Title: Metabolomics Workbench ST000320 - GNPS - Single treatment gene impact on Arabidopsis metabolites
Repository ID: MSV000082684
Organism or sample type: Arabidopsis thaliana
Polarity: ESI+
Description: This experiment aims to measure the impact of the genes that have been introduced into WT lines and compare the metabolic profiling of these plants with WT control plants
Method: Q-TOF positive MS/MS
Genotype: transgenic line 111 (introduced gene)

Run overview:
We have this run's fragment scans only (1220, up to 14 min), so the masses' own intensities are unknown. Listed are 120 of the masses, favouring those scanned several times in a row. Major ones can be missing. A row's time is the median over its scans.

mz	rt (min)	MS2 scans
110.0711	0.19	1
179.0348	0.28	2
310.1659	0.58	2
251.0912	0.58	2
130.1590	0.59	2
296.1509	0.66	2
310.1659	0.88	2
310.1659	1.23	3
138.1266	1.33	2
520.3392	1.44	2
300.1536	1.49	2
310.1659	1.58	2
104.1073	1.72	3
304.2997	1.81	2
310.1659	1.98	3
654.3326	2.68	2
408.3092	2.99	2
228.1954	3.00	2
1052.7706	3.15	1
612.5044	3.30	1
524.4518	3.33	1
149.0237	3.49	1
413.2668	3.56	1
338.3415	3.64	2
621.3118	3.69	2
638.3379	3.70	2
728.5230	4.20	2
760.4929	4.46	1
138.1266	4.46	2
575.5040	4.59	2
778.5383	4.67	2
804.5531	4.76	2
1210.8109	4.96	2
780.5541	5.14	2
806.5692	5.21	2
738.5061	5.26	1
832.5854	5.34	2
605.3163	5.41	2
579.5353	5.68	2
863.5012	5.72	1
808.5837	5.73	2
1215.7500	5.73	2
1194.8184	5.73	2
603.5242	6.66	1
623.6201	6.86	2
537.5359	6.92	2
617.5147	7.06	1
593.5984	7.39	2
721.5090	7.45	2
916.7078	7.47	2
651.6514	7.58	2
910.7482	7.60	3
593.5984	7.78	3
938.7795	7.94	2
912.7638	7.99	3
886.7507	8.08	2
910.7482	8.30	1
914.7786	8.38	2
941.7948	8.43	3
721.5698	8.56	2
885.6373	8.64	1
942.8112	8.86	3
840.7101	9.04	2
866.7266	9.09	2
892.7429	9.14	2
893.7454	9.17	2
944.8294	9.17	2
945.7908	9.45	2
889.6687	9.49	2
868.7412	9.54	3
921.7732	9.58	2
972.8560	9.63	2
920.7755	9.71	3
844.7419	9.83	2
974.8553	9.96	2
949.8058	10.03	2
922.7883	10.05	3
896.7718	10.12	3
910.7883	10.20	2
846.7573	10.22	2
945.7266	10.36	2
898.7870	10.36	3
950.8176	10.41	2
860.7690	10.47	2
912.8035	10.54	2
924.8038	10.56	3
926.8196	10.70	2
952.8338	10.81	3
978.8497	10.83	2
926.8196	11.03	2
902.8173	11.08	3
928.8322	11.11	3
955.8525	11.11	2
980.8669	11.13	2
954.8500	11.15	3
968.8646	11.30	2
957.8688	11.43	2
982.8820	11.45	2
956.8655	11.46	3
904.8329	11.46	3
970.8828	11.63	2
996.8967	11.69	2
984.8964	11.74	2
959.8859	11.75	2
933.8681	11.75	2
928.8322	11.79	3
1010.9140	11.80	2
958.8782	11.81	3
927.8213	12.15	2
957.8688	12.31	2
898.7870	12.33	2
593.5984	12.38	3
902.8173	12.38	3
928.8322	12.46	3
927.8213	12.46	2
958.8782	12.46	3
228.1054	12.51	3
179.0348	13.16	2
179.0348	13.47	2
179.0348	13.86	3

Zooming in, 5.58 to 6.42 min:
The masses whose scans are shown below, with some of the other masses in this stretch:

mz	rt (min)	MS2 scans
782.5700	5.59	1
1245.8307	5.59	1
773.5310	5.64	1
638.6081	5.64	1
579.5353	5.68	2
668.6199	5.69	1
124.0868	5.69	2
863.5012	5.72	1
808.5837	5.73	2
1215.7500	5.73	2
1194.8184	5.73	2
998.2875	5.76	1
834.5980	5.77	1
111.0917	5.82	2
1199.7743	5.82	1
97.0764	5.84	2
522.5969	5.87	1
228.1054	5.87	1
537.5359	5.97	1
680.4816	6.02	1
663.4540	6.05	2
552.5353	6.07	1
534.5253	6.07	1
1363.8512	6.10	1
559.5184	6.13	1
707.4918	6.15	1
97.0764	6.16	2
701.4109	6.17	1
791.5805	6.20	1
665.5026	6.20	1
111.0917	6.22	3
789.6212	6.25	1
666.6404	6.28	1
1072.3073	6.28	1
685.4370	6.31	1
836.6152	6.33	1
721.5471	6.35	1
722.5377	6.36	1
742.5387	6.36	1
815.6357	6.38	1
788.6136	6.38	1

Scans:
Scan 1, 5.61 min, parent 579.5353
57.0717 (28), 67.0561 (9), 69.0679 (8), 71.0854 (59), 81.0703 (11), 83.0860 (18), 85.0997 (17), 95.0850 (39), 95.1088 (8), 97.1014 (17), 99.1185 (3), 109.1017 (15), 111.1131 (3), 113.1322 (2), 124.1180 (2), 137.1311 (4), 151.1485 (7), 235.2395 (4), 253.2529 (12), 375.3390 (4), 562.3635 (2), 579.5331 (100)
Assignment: Ion C37H71O4+, likely [M+H-H2O]+ of C37H72O5; structure open.
Peaks: 579.5331 precursor; 253.2529 C17H33O+; 151.1485 C11H19+; 109.1017 C8H13+; 97.1014 C7H13+; 95.0850 C7H11+; 83.0860 C6H11+; 81.0703 C6H9+; 71.0854 C5H11+

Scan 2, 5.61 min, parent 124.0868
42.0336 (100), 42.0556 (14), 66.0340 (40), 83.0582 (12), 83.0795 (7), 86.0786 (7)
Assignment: Ion C6H10N3+, likely [M+H]+ of C6H9N3; structure open.
Peaks: 66.0340 C4H4N+ (loss of C2H6N2); 42.0336 C2H4N+ (loss of C4H6N2)
Candidates for C6H9N3 [M+H]+, with the chance of each: 2,4,6-trimethyl-1,3,5-triazine, Cc1nc(C)nc(C)n1 18%; something else 82%

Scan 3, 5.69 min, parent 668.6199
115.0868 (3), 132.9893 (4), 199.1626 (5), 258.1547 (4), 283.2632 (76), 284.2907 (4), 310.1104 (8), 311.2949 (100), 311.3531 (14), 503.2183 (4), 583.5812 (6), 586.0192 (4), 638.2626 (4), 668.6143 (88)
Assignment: Candidate ion formulas, none certain: C41H82NO5+, score 0.80. Under C41H82NO5+: fragments: 311.2949 C20H39O2+, 283.2632 C18H35O2+. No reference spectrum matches.

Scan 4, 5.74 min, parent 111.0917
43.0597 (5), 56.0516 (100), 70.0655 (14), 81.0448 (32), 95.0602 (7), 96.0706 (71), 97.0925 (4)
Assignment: Composition C6H11N2+; not identified further. Some main peaks are unassigned, so the spectrum may be mixed.

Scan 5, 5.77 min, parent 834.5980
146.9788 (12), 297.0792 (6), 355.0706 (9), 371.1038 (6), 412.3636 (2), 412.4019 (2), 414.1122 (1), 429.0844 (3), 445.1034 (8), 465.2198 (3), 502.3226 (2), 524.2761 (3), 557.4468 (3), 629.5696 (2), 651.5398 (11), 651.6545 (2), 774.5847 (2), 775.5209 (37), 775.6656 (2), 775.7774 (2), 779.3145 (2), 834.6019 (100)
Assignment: Tentatively the lipid PC O-38:4;O (C46H86NO8P, [M+Na]+).
Peaks: 834.6019 precursor; 775.5209 C43H77NaO8P+ (loss of C3H9N); 524.2761 C25H44NNaO7P+

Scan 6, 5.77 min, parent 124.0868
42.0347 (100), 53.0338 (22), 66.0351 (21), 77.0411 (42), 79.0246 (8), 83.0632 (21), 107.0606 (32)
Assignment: Ion C6H10N3+, likely [M+H]+ of C6H9N3; structure open.
Peaks: 107.0606 C6H7N2+ (loss of NH3); 42.0347 C2H4N+ (loss of C4H6N2)
Candidates for C6H9N3 [M+H]+, with the chance of each: 2-amino-4,6-dimethylpyrimidine, Cc1cc(C)nc(N)n1 28%; benzene-1,3,5-triamine, Nc1cc(N)cc(N)c1 5%; 3,6-dimethylpyrazin-2-amine, Cc1cnc(C)c(N)n1 5%; something else 62%

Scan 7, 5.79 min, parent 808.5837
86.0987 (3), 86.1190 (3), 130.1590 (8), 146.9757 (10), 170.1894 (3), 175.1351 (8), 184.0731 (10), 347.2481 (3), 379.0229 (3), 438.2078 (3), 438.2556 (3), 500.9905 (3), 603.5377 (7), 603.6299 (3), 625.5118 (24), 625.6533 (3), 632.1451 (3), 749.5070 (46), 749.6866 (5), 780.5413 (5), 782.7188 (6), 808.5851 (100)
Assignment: Probably PC 36:2, C44H84NO8P, as [M+Na]+.
Peaks: 808.5851 precursor; 749.5070 C41H75NaO8P+ (loss of C3H9N); 603.5377 C39H71O4+; 175.1351 C12H17N+•; 130.1590 C8H20N+

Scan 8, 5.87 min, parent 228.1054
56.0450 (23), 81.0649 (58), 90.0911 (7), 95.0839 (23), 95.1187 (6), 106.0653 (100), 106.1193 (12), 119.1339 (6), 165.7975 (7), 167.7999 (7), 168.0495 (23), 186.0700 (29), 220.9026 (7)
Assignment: Small ions: 106.0653 C7H8N+, 90.0911 C4H12NO+. No confident formula. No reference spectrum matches.

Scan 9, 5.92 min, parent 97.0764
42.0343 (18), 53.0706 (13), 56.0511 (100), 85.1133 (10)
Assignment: Tentative composition C5H9N2+. A better scan would help confirm this. Some main peaks are unassigned, so the spectrum may be mixed.

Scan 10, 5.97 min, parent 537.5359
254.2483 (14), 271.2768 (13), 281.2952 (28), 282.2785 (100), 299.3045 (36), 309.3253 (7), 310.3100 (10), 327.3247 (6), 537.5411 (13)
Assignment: Ion C34H69N2O2+, likely [M+H]+ of C34H68N2O2; structure open.
Peaks: 537.5411 precursor; 327.3247 C21H43O2+; 310.3100 C20H40NO+; 309.3253 C20H41N2+; 299.3045 C18H39N2O+; 282.2785 C18H36NO+; 281.2952 C18H37N2+; 254.2483 C16H32NO+
Candidates for C34H68N2O2 [M+H]+, with the chance of each: N-[2-(hexadecanoylamino)ethyl]hexadecanamide, CCCCCCCCCCCCCCCC(=O)NCCNC(=O)CCCCCCCCCCCCCCC 51%; CCCCCCCCCCCCCCCCCC(=O)NCCNC(=O)CCCCCCCCCCCCC (in silico) 4%; something else 45%

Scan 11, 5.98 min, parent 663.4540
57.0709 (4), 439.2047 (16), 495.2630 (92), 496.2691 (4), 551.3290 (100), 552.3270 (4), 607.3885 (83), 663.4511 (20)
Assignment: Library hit: Tris(2,4-di-tert-butylphenyl)phosphate; C42H63O4P; [M+H]+; CC(C)(C)c1ccc(OP(=O)(Oc2ccc(C(C)(C)C)cc2C(C)(C)C)Oc2ccc(C(C)(C)C)cc2C(C)(C)C)c(C(C)(C)C)c1.
Peaks: 663.4511 precursor; 607.3885 C38H56O4P+ (loss of C4H8); 551.3290 C34H48O4P+ (loss of C8H16); 439.2047 C26H32O4P+

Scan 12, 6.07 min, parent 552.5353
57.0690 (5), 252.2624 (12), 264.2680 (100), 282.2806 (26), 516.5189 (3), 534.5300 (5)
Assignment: Fragments are those of a ceramide. Mass fits Cer 18:1;O2/17:0, C35H69NO3, as [M+H]+.
Peaks: 282.2806 C18H36NO+; 264.2680 C18H34N+; 57.0690 C4H9+

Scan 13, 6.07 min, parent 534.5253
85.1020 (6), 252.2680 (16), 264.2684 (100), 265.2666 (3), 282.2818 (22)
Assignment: Elutes with scan 12, and together they fit one molecule, C35H69NO3, as [M+H]+ there and [M+H-H2O]+ here. Lipid: Cer 18:1;O2/17:0 (C35H69NO3, [M+H-H2O]+). Double-bond positions are not determined.
Peaks: 264.2684 C18H34N+; 252.2680 C17H34N+; 85.1020 C6H13+

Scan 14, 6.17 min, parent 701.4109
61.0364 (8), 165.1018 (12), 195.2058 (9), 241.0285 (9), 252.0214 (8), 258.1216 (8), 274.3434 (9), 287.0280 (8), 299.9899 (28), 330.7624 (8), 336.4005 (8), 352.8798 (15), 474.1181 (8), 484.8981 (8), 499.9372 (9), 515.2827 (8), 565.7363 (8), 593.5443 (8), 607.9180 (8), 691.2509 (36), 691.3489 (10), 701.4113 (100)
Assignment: Tentative composition C42H63KO4P+. Another ion of the same compound would help confirm this.

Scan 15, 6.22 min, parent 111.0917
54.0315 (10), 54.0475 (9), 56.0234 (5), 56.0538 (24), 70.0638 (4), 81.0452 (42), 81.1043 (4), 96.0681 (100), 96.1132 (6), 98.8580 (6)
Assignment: Composition C6H11N2+; not identified further.
Peaks: 81.0452 C4H5N2+ (loss of C2H6)

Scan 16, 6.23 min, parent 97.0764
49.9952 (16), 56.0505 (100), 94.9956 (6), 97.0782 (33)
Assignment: Composition C5H9N2+; not identified further.
Peaks: 56.0505 C3H6N+ (loss of C2H3N)

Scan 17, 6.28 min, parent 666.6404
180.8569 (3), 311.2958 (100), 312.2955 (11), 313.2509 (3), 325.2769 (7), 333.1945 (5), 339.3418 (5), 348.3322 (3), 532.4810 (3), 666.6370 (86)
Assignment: Tentative composition C42H84NO4+.
Peaks: 666.6370 precursor; 311.2958 C20H39O2+

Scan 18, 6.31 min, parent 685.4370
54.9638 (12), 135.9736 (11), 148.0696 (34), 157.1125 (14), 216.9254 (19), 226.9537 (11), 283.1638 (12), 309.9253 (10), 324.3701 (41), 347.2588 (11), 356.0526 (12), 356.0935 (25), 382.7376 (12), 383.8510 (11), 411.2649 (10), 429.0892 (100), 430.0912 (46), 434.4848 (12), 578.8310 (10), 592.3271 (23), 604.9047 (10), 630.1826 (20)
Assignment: Composition C42H63NaO4P+; not identified further. Another ion of the same compound would help confirm this.

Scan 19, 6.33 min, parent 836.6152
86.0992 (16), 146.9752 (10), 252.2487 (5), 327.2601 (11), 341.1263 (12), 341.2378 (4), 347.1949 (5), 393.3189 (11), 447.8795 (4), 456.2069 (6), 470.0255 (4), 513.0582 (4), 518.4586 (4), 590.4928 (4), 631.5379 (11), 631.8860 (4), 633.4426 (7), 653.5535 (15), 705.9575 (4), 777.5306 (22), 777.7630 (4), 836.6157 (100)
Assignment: Tentative composition C46H88NNaO8P+.

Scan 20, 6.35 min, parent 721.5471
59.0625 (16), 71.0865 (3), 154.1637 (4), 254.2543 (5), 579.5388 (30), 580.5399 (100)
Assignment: Candidate ion formulas, none certain: C39H77O11+, score 0.16. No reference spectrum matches.

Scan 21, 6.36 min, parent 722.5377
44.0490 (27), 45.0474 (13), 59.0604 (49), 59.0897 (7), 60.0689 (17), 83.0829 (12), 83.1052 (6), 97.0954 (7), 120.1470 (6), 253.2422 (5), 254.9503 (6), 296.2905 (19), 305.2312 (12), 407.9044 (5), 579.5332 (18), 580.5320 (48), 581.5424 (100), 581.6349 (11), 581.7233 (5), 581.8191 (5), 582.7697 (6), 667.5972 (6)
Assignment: Small ions: 59.0604 C2H7N2+, 44.0490 C2H6N+. No confident formula. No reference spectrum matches.

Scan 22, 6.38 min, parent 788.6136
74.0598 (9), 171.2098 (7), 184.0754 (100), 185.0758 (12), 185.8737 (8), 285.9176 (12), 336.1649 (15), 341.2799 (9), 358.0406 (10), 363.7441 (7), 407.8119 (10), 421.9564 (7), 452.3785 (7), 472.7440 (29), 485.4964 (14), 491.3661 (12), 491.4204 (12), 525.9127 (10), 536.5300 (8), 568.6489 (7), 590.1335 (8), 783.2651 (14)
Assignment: Tentatively the lipid PC 36:1 (C44H86NO8P, [M+H]+).
Peaks: 491.4204 C28H60O4P+; 184.0754 C12H10NO+; 74.0598 C3H8NO+

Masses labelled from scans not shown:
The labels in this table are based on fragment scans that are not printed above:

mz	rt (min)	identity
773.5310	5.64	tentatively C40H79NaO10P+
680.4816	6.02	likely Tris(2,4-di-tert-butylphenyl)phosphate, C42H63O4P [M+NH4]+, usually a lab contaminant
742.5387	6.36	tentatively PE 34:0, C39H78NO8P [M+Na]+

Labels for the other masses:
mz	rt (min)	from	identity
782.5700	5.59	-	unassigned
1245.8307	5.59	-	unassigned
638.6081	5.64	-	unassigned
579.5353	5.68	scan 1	probably C37H72O5 [M+H-H2O]+
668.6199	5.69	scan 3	unassigned
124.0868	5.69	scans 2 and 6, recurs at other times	probably C6H9N3 [M+H]+ (perhaps background, or a peak's tail)
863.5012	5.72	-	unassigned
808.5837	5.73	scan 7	likely PC 36:2, C44H84NO8P [M+Na]+
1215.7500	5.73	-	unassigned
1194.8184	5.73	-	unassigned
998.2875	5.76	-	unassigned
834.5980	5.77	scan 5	tentatively PC O-38:4;O, C46H86NO8P [M+Na]+
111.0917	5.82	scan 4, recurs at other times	probably C6H11N2+ (the spectrum may be mixed) (perhaps background, or a peak's tail)
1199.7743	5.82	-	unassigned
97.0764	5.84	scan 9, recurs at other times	tentatively C5H9N2+ (the spectrum may be mixed) (perhaps background, or a peak's tail)
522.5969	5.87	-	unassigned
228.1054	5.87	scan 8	unassigned
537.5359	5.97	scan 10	probably C34H68N2O2 [M+H]+
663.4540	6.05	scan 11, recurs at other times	putatively Tris(2,4-di-tert-butylphenyl)phosphate, C42H63O4P [M+H]+, usually a lab contaminant (perhaps background, or a peak's tail)
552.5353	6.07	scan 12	Cer 18:1;O2/17:0, C35H69NO3 [M+H]+
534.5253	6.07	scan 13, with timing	probably [M+H-H2O]+ of the molecule that gives 552.5353 (Cer 18:1;O2/17:0)
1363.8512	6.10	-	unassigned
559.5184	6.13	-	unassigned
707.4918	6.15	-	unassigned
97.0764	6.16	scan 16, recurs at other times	C5H9N2+ (perhaps background, or a peak's tail)
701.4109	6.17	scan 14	tentatively C42H63KO4P+
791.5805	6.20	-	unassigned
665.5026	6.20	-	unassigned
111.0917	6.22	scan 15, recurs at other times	C6H11N2+ (perhaps background, or a peak's tail)
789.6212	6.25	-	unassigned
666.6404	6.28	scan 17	tentatively C42H84NO4+
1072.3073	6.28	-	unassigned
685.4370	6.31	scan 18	probably C42H63NaO4P+
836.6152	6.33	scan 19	tentatively C46H88NNaO8P+
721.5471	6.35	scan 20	unassigned
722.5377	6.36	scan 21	unassigned
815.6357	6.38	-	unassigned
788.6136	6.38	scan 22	tentatively PC 36:1, C44H86NO8P [M+H]+

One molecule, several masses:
- At 6.07 min, 2 masses probably come from one molecule, Cer 18:1;O2/17:0 (C35H69NO3): 552.5353 [M+H]+ and 534.5253 [M+H-H2O]+.